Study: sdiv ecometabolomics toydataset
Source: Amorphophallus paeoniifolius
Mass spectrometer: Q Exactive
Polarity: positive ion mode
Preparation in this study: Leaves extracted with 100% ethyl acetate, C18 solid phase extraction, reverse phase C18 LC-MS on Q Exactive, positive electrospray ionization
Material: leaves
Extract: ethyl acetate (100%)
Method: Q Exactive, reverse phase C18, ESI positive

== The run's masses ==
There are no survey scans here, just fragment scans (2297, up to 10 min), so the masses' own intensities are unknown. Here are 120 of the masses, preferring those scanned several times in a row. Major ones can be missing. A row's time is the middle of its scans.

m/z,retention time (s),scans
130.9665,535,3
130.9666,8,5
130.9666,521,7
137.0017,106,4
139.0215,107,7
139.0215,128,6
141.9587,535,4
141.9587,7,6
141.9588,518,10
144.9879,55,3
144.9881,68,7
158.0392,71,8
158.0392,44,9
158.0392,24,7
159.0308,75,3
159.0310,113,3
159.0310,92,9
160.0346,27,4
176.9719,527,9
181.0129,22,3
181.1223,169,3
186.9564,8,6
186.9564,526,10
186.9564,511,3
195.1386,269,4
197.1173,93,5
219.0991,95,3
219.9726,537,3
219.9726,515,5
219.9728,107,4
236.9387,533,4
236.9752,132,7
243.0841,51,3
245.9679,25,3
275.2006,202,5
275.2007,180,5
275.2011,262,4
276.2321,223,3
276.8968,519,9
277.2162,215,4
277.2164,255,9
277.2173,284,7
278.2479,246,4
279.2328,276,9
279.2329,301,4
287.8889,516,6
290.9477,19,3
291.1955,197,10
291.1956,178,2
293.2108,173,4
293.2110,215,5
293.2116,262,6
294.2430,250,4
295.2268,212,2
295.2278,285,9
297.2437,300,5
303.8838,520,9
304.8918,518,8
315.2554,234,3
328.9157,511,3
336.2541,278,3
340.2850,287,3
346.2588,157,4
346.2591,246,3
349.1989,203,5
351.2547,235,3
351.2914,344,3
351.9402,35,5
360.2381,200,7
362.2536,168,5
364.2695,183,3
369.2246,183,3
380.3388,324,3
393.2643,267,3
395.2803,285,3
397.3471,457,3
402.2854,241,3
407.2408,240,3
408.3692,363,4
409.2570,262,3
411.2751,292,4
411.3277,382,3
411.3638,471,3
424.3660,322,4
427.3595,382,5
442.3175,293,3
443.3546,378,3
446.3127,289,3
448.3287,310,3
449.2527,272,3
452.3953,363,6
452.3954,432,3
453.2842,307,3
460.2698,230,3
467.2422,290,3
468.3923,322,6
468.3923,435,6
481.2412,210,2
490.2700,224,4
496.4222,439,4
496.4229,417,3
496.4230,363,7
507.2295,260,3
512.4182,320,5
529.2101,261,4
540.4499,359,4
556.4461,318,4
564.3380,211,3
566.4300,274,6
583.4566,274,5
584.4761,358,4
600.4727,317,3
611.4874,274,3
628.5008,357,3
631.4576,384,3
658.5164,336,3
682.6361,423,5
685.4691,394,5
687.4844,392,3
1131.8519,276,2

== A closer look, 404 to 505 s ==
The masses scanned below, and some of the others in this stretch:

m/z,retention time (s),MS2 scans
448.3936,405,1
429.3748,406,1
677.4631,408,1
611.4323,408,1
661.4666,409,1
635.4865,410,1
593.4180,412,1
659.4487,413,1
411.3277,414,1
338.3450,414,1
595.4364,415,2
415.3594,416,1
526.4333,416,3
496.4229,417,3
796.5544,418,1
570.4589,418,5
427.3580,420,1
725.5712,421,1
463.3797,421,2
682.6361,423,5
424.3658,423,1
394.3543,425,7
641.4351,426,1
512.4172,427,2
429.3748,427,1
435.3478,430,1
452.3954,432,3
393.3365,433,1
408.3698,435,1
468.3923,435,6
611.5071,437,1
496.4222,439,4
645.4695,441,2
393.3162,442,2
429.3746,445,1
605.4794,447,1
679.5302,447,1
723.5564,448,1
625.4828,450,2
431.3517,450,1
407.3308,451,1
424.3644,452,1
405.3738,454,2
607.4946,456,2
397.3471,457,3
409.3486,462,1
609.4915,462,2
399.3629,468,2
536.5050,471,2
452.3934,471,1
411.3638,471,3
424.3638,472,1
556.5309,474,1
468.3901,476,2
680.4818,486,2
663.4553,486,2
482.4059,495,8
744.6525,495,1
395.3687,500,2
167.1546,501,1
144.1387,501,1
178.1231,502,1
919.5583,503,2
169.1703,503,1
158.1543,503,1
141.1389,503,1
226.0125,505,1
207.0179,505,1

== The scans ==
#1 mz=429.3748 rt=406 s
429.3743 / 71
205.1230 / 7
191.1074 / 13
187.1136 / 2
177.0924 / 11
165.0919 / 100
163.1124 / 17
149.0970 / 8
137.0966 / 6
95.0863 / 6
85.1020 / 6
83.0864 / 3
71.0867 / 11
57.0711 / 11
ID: Composition C29H49O2+; not identified further. Likely class: Prenol lipids.
Fragment ions:
57.0711 C4H9+
71.0867 C5H11+
85.1020 C6H13+
95.0863 C7H11+
137.0966 C9H13O+
149.0970 C10H13O+
163.1124 C11H15O+
165.0919 C10H13O2+
177.0924 C11H13O2+
191.1074 C12H15O2+
205.1230 C13H17O2+
429.3743 C29H49O2+ precursor

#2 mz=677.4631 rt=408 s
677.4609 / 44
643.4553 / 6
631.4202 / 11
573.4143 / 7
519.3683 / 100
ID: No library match. Ranked ion formulas (unconfirmed): C39H65O9+ 0.27. Mass differences fit C2H6O to 631.4202.

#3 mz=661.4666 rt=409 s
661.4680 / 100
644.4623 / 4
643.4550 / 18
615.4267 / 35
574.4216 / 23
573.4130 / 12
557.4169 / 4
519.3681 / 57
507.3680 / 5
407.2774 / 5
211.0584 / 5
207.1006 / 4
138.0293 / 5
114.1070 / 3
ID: Likely formula C37H66O8 ([M+Na]+, ion C37H66NaO8+). Likely class: Fatty Acyls.
Fragment ions:
211.0584 C8H12NaO5+
615.4267 C35H60NaO7+ loss of C2H6O
643.4550 C37H64NaO7+ loss of H2O
661.4680 C37H66NaO8+ precursor
Structure candidates for C37H66O8 [M+Na]+, most likely first:
CCCCCCCCCCCCCCCC(=O)OCC(O)COC(=O)CC=CCC1C(O)CC(O)C1C=CC(O)CCCCC: 0.10
Bullatalicin, CCCCCCCCCCC(O)C1CCC(C(O)CCC(O)C2CCC(CCCCCCCC(O)CC3=CC(C)OC3=O)O2)O1: 0.07
CCCCCCCCCCCCCCCC(=O)OC(CO)COC(=O)CC=CCC1C(O)CC(O)C1C=CC(O)CCCCC: 0.05
other: 0.78

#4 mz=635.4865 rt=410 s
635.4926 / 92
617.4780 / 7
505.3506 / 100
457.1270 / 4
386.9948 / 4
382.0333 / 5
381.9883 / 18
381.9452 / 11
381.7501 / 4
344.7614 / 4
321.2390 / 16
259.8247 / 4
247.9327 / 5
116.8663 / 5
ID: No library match. Ranked ion formulas (unconfirmed): C36H68NaO7+ 0.22; C33H67N2O9+ 0.22.

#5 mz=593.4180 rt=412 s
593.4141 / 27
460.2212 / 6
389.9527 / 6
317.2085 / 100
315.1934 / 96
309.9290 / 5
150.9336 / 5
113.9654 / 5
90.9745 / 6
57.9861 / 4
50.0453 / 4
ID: Best ion formula, uncertain: C36H58NaO5+. Another ion of the same compound would help confirm this.
Fragment ions:
315.1934 C18H28NaO3+
317.2085 C18H30NaO3+
593.4141 C36H58NaO5+ precursor

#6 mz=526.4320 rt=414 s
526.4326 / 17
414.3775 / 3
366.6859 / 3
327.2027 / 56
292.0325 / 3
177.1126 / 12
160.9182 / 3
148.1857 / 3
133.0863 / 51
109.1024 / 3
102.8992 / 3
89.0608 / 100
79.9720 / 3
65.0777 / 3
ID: Likely formula C27H56O8 ([M+NH4]+, ion C27H60NO8+). Likely class: Organooxygen compounds.
Fragment ions:
327.2027 C14H31O8+ loss of C13H29N
526.4326 C27H60NO8+ precursor
Structure candidates for C27H56O8 [M+NH4]+, most likely first:
CCCCCCCCCCCCCOCCOCCOCCOCCOCCOCCOCCO: 0.19
CCCCCCCCCCCC(C)OCCOCCOCCOCCOCCOCCOCCO (in silico): 0.10
other: 0.71

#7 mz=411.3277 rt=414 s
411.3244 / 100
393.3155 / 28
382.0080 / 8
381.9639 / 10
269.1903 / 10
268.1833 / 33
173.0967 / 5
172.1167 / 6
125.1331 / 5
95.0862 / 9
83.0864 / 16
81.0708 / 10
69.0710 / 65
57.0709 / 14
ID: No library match. Ranked ion formulas (unconfirmed): C28H43O2+ 0.90; C26H44NaO2+ 0.09. Under C28H43O2+: assigned product ions: 393.3155 C28H41O+, 269.1903 C19H25O+, 173.0967 C12H13O+, 125.1331 C9H17+, 95.0862 C7H11+, 83.0864 C6H11+, 81.0708 C6H9+, 69.0710 C5H9+, 57.0709 C4H9+. Mass differences fit H2O to 393.3155.

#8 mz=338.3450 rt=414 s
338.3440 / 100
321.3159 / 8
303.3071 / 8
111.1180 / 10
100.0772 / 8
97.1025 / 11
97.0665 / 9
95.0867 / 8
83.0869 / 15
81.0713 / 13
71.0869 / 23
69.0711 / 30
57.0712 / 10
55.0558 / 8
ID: [M+H]+ of FA 22:1 amide, C22H43NO.
Fragment ions:
55.0558 C4H7+
57.0712 C4H9+
69.0711 C5H9+
71.0869 C5H11+
81.0713 C6H9+
83.0869 C6H11+
95.0867 C7H11+
97.0665 C6H9O+
97.1025 C7H13+
100.0772 C5H10NO+
111.1180 C8H15+
303.3071 C22H39+ loss of H2O + NH3
321.3159 C22H41O+ loss of NH3
338.3440 C22H44NO+ precursor

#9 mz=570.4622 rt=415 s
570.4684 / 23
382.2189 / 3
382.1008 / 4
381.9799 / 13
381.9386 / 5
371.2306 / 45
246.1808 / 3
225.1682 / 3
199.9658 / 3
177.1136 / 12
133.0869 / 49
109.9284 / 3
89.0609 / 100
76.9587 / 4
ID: Likely formula C29H60O9 ([M+NH4]+, ion C29H64NO9+). Likely class: Organooxygen compounds.
Fragment ions:
89.0609 C4H9O2+
133.0869 C6H13O3+
177.1136 C8H17O4+
371.2306 C16H35O9+ loss of C13H29N
Structure candidates for C29H60O9 [M+NH4]+, most likely first:
CCCCCCCCCCCC(C)OCCOCCOCCOCCOCCOCCOCCOCCO: 0.26
CCCCCCCCCCCCCOCCOCCOCCOCCOCCOCCOCCOCCO: 0.14
CCCCCCCCCCC(CC)OCCOCCOCCOCCOCCOCCOCCOCCO (in silico): 0.04
CCCCCCC(CCCCCC)OCCOCCOCCOCCOCCOCCOCCOCCO (in silico): 0.03
other: 0.53

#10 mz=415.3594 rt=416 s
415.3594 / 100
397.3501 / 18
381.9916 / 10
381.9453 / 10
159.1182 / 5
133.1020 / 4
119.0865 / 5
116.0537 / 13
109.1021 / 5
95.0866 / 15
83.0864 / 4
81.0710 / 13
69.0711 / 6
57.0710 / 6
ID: Best ion formula, uncertain: C28H47O2+.
Fragment ions:
57.0710 C4H9+
69.0711 C5H9+
81.0710 C6H9+
83.0864 C6H11+
95.0866 C7H11+
109.1021 C8H13+
119.0865 C9H11+
133.1020 C10H13+
159.1182 C12H15+
397.3501 C28H45O+ loss of H2O
415.3594 C28H47O2+ precursor

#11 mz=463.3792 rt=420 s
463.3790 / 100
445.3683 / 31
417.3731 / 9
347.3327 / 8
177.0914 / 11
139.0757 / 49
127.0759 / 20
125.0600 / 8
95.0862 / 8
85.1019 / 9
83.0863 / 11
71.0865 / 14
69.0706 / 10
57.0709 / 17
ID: Composition C29H51O4+; not identified further.
Fragment ions:
57.0709 C4H9+
69.0706 C5H9+
71.0865 C5H11+
83.0863 C6H11+
85.1019 C6H13+
95.0862 C7H11+
125.0600 C7H9O2+
127.0759 C7H11O2+
139.0757 C8H11O2+
177.0914 C11H13O2+
347.3327 C24H43O+ loss of C5H8O3
417.3731 C28H49O2+ loss of CH2O2
445.3683 C29H49O3+ loss of H2O
463.3790 C29H51O4+ precursor

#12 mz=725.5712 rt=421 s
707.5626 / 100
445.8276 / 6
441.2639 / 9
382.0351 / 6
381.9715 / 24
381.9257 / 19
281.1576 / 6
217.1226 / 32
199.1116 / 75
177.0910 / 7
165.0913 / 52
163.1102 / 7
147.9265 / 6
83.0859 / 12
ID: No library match. No formula scored well. Mass differences fit H2O to 707.5626. Fragments with one fitting formula: 83.0859 C6H11+.

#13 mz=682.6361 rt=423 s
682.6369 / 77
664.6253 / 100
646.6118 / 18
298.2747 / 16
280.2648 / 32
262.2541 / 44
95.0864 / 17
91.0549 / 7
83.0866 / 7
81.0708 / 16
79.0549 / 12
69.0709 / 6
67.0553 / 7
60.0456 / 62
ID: Likely formula C42H83NO5 ([M+H]+, ion C42H84NO5+).
Fragment ions:
60.0456 C2H6NO+
67.0553 C5H7+
69.0709 C5H9+
79.0549 C6H7+
81.0708 C6H9+
83.0866 C6H11+
91.0549 C7H7+
95.0864 C7H11+
262.2541 C18H32N+
280.2648 C18H34NO+
298.2747 C18H36NO2+
646.6118 C42H80NO3+ loss of 2 H2O
664.6253 C42H82NO4+ loss of H2O
682.6369 C42H84NO5+ precursor

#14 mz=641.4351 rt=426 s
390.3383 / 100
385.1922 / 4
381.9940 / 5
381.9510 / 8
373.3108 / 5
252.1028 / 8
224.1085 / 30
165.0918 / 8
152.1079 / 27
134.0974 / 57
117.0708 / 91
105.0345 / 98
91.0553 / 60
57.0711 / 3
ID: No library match. No formula scored well. Fragments with one fitting formula: 134.0974 C9H12N+, 117.0708 C9H9+, 91.0553 C7H7+.

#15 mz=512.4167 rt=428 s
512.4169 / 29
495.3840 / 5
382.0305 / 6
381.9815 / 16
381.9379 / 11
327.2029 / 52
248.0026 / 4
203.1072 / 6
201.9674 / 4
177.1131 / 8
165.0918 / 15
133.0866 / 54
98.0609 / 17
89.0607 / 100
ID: Likely formula C26H54O8 ([M+NH4]+, ion C26H58NO8+).
Fragment ions:
89.0607 C4H9O2+
133.0866 C6H13O3+
165.0918 C10H13O2+
177.1131 C8H17O4+
203.1072 C13H15O2+
327.2029 C14H31O8+ loss of C12H27N
512.4169 C26H58NO8+ precursor

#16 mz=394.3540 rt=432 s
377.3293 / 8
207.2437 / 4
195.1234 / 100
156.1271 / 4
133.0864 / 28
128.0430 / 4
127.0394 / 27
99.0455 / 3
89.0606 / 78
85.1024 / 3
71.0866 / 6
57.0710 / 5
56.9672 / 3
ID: Likely formula C21H44O5 ([M+NH4]+, ion C21H48NO5+). Likely class: Organooxygen compounds.
Fragment ions:
57.0710 C4H9+
71.0866 C5H11+
195.1234 C8H19O5+ loss of C13H29N
377.3293 C21H45O5+ loss of NH3
Structure candidates for C21H44O5 [M+NH4]+, most likely first:
2-[2-[2-(2-tridecoxyethoxy)ethoxy]ethoxy]ethanol, CCCCCCCCCCCCCOCCOCCOCCOCCO: 0.13
2-[2-[2-(2-tridecan-7-yloxyethoxy)ethoxy]ethoxy]ethanol, CCCCCCC(CCCCCC)OCCOCCOCCOCCO: 0.06
CCCCCCCCCCCC(C)OCCOCCOCCOCCO (in silico): 0.04
other: 0.77

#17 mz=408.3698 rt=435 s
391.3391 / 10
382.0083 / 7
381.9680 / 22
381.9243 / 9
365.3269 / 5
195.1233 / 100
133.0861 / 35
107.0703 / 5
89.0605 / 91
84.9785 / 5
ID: Likely formula C22H46O5 ([M+NH4]+, ion C22H50NO5+). Likely class: Organooxygen compounds.
Fragment ions:
107.0703 C4H11O3+
195.1233 C8H19O5+
Structure candidates for C22H46O5 [M+NH4]+, most likely first:
2-[2-[2-(2-tetradecoxyethoxy)ethoxy]ethoxy]ethanol, CCCCCCCCCCCCCCOCCOCCOCCOCCO: 0.15
CCCCCCCCCCCCC(C)OCCOCCOCCOCCO (in silico): 0.03
other: 0.82

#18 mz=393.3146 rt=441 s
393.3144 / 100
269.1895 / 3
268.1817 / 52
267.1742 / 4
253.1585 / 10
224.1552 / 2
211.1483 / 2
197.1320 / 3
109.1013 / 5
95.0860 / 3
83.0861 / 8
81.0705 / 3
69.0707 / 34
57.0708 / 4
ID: Tentatively Ergosta-4,6,8(14),22-tetraen-3-one, CC(C)C(C)C=CC(C)C1CCC2=C3C=CC4=CC(=O)CCC4(C)C3CCC21C (C28H40O, [M+H]+).
Fragment ions:
57.0708 C4H9+
69.0707 C5H9+
81.0705 C6H9+
83.0861 C6H11+
95.0860 C7H11+
109.1013 C8H13+
197.1320 C15H17+ loss of C13H24O
211.1483 C16H19+ loss of C12H22O
253.1585 C18H21O+ loss of C10H20
267.1742 C19H23O+ loss of C9H18
269.1895 C19H25O+ loss of C9H16
393.3144 C28H41O+ precursor
Structure candidates for C28H40O [M+H]+, most likely first:
Ergosta-4,6,8(14),22-tetraen-3-one, CC(C)C(C)C=CC(C)C1CCC2=C3C=CC4=CC(=O)CCC4(C)C3CCC21C: 0.68
other: 0.32

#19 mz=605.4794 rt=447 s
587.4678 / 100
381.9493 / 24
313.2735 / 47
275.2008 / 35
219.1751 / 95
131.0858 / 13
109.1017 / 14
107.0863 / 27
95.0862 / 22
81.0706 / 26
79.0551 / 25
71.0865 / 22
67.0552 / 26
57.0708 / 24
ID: Best ion formula, uncertain: C37H65O6+.
Fragment ions:
57.0708 C4H9+
67.0552 C5H7+
71.0865 C5H11+
79.0551 C6H7+
81.0706 C6H9+
95.0862 C7H11+
107.0863 C8H11+
109.1017 C8H13+
131.0858 C10H11+
219.1751 C15H23O+
275.2008 C18H27O2+
313.2735 C19H37O3+
587.4678 C37H63O5+ loss of H2O

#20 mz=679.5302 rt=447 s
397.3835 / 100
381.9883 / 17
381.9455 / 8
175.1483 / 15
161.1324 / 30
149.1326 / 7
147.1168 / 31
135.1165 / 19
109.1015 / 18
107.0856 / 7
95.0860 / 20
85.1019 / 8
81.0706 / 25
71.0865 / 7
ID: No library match. Ranked ion formulas (unconfirmed): C44H71O5+ 0.13. Fragments with one fitting formula: 95.0860 C7H11+, 85.1019 C6H13+, 81.0706 C6H9+, 71.0865 C5H11+.

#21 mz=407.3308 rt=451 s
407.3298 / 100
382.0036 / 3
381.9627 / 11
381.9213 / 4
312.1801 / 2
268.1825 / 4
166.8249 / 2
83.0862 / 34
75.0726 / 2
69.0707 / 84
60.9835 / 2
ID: Best ion formula, uncertain: C29H43O+. Another ion of the same compound would help confirm this.
Fragment ions:
69.0707 C5H9+
83.0862 C6H11+
407.3298 C29H43O+ precursor

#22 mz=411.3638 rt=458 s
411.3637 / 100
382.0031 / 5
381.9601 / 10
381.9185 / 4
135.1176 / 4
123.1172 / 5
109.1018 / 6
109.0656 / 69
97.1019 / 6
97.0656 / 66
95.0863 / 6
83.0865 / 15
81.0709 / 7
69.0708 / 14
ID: Likely formula C29H46O ([M+H]+, ion C29H47O+). Likely class: Steroids and steroid derivatives.
Fragment ions:
69.0708 C5H9+
81.0709 C6H9+
83.0865 C6H11+
95.0863 C7H11+
97.0656 C6H9O+
97.1019 C7H13+
109.0656 C7H9O+
109.1018 C8H13+
123.1172 C9H15+
135.1176 C10H15+
411.3637 C29H47O+ precursor
Structure candidates for C29H46O [M+H]+, most likely first:
Stigmasta-4,22-dien-3-one, CCC(C=CC(C)C1CCC2C3CCC4=CC(=O)CCC4(C)C3CCC12C)C(C)C: 0.21
C=C(CCC(C)C1CCC2C3CCC4=CC(=O)CCC4(C)C3CCC12C)C(C)CC: 0.03
other: 0.76

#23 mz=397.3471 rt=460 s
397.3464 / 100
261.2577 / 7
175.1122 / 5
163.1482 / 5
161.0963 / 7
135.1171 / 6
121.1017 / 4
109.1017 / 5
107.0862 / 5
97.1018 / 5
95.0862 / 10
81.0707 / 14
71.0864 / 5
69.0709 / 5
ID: Likely formula C28H44O ([M+H]+, ion C28H45O+).
Fragment ions:
69.0709 C5H9+
71.0864 C5H11+
81.0707 C6H9+
95.0862 C7H11+
97.1018 C7H13+
107.0862 C8H11+
109.1017 C8H13+
121.1017 C9H13+
135.1171 C10H15+
161.0963 C11H13O+
163.1482 C12H19+
175.1122 C12H15O+
261.2577 C19H33+ loss of C9H12O
397.3464 C28H45O+ precursor

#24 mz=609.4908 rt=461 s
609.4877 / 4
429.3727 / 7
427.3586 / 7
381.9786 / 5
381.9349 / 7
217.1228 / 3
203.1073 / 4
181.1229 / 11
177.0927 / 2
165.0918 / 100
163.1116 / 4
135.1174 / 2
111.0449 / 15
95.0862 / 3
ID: Composition C40H65O4+; not identified further.
Fragment ions:
111.0449 C6H7O2+
165.0918 C10H13O2+
181.1229 C11H17O2+
427.3586 C29H47O2+ loss of C11H18O2
429.3727 C29H49O2+ loss of C11H16O2
609.4877 C40H65O4+ precursor

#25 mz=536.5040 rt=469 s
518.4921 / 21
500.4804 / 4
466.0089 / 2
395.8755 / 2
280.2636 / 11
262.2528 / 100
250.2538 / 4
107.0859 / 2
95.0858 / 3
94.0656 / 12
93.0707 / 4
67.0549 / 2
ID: Likely formula C34H65NO3 ([M+H]+, ion C34H66NO3+).
Fragment ions:
94.0656 C6H8N+
262.2528 C18H32N+
280.2636 C18H34NO+
518.4921 C34H64NO2+ loss of H2O

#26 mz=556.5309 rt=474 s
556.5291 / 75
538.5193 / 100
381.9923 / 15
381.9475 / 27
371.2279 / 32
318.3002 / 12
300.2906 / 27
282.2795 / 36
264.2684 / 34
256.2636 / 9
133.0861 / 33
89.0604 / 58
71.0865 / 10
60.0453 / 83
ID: Probably Cer 34:0;O3, C34H69NO4, as [M+H]+.
Fragment ions:
60.0453 C2H6NO+
71.0865 C5H11+
256.2636 C16H34NO+
264.2684 C18H34N+
282.2795 C18H36NO+
300.2906 C18H38NO2+
318.3002 C18H40NO3+
538.5193 C34H68NO3+ loss of H2O
556.5291 C34H70NO4+ precursor

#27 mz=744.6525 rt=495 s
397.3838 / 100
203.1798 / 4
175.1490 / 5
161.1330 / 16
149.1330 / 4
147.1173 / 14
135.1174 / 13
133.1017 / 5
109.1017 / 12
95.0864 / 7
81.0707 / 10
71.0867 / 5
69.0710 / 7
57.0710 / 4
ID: Best ion formula, uncertain: C47H86NO5+.
Fragment ions:
57.0710 C4H9+
69.0710 C5H9+
71.0867 C5H11+
81.0707 C6H9+
95.0864 C7H11+
109.1017 C8H13+
133.1017 C10H13+
135.1174 C10H15+
147.1173 C11H15+
161.1330 C12H17+
175.1490 C13H19+
203.1798 C15H23+
397.3838 C29H49+

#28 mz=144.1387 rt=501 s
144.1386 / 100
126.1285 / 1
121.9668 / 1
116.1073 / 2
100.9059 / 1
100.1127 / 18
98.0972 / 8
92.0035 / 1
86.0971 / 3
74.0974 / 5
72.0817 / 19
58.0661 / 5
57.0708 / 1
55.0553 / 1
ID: Likely formula C8H17NO ([M+H]+, ion C8H18NO+).
Fragment ions:
58.0661 C3H8N+ loss of C5H10O
72.0817 C4H10N+ loss of C4H8O
74.0974 C4H12N+ loss of C4H6O
86.0971 C5H12N+ loss of C3H6O
98.0972 C6H12N+ loss of C2H6O
100.1127 C6H14N+ loss of C2H4O
116.1073 C6H14NO+ loss of C2H4
126.1285 C8H16N+ loss of H2O
144.1386 C8H18NO+ precursor
Structure candidates for C8H17NO [M+H]+, most likely first:
3-(diethylamino)butan-2-one, CCN(CC)C(C)C(C)=O: 0.26
other: 0.74

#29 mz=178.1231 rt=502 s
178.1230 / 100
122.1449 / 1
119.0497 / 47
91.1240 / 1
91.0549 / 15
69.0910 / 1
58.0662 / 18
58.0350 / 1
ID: Composition C11H16NO+; not identified further. Likely class: Benzene and substituted derivatives.
Fragment ions:
58.0662 C3H8N+ loss of C8H8O
91.0549 C7H7+ loss of C4H9NO
119.0497 C8H7O+ loss of C3H9N
178.1230 C11H16NO+ precursor
Structure candidates for C11H16NO [M]+, most likely first:
(3-formylphenyl)methyl-trimethylazanium, C[N+](C)(C)Cc1cccc(C=O)c1: 0.34
(2-formylphenyl)methyl-trimethylazanium, C[N+](C)(C)Cc1ccccc1C=O: 0.27
trimethyl(phenacyl)azanium, C[N+](C)(C)CC(=O)c1ccccc1: 0.16
(4-formylphenyl)methyl-trimethylazanium, C[N+](C)(C)Cc1ccc(C=O)cc1: 0.04
other: 0.19

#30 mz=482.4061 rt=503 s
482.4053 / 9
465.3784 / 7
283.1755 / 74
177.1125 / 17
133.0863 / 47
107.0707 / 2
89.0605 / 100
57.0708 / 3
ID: Likely formula C25H52O7 ([M+NH4]+, ion C25H56NO7+).
Fragment ions:
283.1755 C12H27O7+ loss of C13H29N
465.3784 C25H53O7+ loss of NH3
482.4053 C25H56NO7+ precursor
Structure candidates for C25H52O7 [M+NH4]+, most likely first:
CCCCCCCCCCCCCOCCOCCOCCOCCOCCOCCO: 0.13
CCCCCCCCCCCC(C)OCCOCCOCCOCCOCCOCCO (in silico): 0.07
other: 0.80

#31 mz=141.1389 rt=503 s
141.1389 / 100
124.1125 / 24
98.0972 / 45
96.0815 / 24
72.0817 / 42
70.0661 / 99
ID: Likely formula C8H16N2 ([M+H]+, ion C8H17N2+).
Fragment ions:
70.0661 C4H8N+ loss of C4H9N
72.0817 C4H10N+ loss of C4H7N
96.0815 C6H10N+ loss of C2H7N
98.0972 C6H12N+ loss of C2H5N
124.1125 C8H14N+ loss of NH3
141.1389 C8H17N2+ precursor

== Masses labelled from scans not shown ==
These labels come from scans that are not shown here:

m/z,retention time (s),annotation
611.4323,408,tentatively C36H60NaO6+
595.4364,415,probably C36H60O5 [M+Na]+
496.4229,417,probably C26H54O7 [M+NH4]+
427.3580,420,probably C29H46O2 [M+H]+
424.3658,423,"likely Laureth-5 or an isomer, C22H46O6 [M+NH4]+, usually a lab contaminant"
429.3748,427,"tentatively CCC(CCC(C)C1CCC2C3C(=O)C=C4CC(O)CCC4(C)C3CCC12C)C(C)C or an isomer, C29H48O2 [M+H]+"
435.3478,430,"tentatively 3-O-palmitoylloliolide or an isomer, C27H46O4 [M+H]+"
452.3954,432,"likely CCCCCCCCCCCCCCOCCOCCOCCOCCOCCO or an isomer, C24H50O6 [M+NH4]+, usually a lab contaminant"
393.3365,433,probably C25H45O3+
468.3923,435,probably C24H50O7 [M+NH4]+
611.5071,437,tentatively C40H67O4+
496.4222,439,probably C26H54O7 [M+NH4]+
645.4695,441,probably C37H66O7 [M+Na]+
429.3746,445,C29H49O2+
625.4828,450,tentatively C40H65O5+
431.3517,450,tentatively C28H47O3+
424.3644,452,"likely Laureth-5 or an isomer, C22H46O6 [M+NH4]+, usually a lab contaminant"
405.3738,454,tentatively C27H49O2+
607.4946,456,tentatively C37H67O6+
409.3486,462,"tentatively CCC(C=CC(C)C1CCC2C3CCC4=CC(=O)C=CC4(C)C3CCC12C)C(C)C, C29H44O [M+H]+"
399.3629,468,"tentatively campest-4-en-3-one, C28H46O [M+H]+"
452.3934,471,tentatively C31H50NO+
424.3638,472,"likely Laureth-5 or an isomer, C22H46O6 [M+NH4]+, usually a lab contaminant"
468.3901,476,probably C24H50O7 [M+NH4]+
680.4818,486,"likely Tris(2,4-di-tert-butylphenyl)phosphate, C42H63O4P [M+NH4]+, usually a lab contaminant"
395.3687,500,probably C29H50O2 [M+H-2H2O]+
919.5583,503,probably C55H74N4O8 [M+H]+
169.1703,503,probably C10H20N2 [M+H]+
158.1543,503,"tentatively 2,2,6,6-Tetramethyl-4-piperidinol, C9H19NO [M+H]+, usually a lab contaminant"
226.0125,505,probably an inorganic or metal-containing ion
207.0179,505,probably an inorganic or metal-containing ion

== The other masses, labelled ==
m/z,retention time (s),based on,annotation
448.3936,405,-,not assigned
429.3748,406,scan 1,C29H49O2+
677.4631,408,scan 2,not assigned
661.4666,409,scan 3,probably C37H66O8 [M+Na]+
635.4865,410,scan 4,not assigned
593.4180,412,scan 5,tentatively C36H58NaO5+
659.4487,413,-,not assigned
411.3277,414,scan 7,not assigned
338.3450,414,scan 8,"FA 22:1 amide, C22H43NO [M+H]+, usually a lab contaminant"
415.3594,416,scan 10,tentatively C28H47O2+
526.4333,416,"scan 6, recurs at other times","probably C27H56O8 [M+NH4]+ (perhaps background, or a peak's tail)"
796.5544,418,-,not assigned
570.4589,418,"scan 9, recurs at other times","probably C29H60O9 [M+NH4]+ (perhaps background, or a peak's tail)"
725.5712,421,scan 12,not assigned
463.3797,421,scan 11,C29H51O4+
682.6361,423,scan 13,probably C42H83NO5 [M+H]+
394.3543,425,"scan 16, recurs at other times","probably C21H44O5 [M+NH4]+ (perhaps background, or a peak's tail)"
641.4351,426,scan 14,not assigned
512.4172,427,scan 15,probably C26H54O8 [M+NH4]+
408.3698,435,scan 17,probably C22H46O5 [M+NH4]+
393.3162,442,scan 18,"tentatively Ergosta-4,6,8(14),22-tetraen-3-one, C28H40O [M+H]+"
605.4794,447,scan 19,tentatively C37H65O6+
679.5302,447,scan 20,not assigned
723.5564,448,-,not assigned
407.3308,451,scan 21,tentatively C29H43O+
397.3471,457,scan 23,probably C28H44O [M+H]+
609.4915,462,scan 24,C40H65O4+
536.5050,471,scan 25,probably C34H65NO3 [M+H]+
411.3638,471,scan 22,probably C29H46O [M+H]+
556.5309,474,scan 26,"likely Cer 34:0;O3, C34H69NO4 [M+H]+"
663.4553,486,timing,"probably [M+H]+ of the molecule that gives 680.4818 (likely Tris(2,4-di-tert-butylphenyl)phosphate), usually a lab contaminant"
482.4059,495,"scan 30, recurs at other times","probably C25H52O7 [M+NH4]+ (perhaps background, or a peak's tail)"
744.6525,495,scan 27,tentatively C47H86NO5+
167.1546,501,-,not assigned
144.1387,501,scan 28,probably C8H17NO [M+H]+
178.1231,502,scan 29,C11H16NO+
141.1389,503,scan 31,probably C8H16N2 [M+H]+

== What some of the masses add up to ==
- At 486 s, 2 masses probably come from one molecule, likely Tris(2,4-di-tert-butylphenyl)phosphate (C42H63O4P), usually a lab contaminant: 680.4818 [M+NH4]+ and 663.4553 [M+H]+.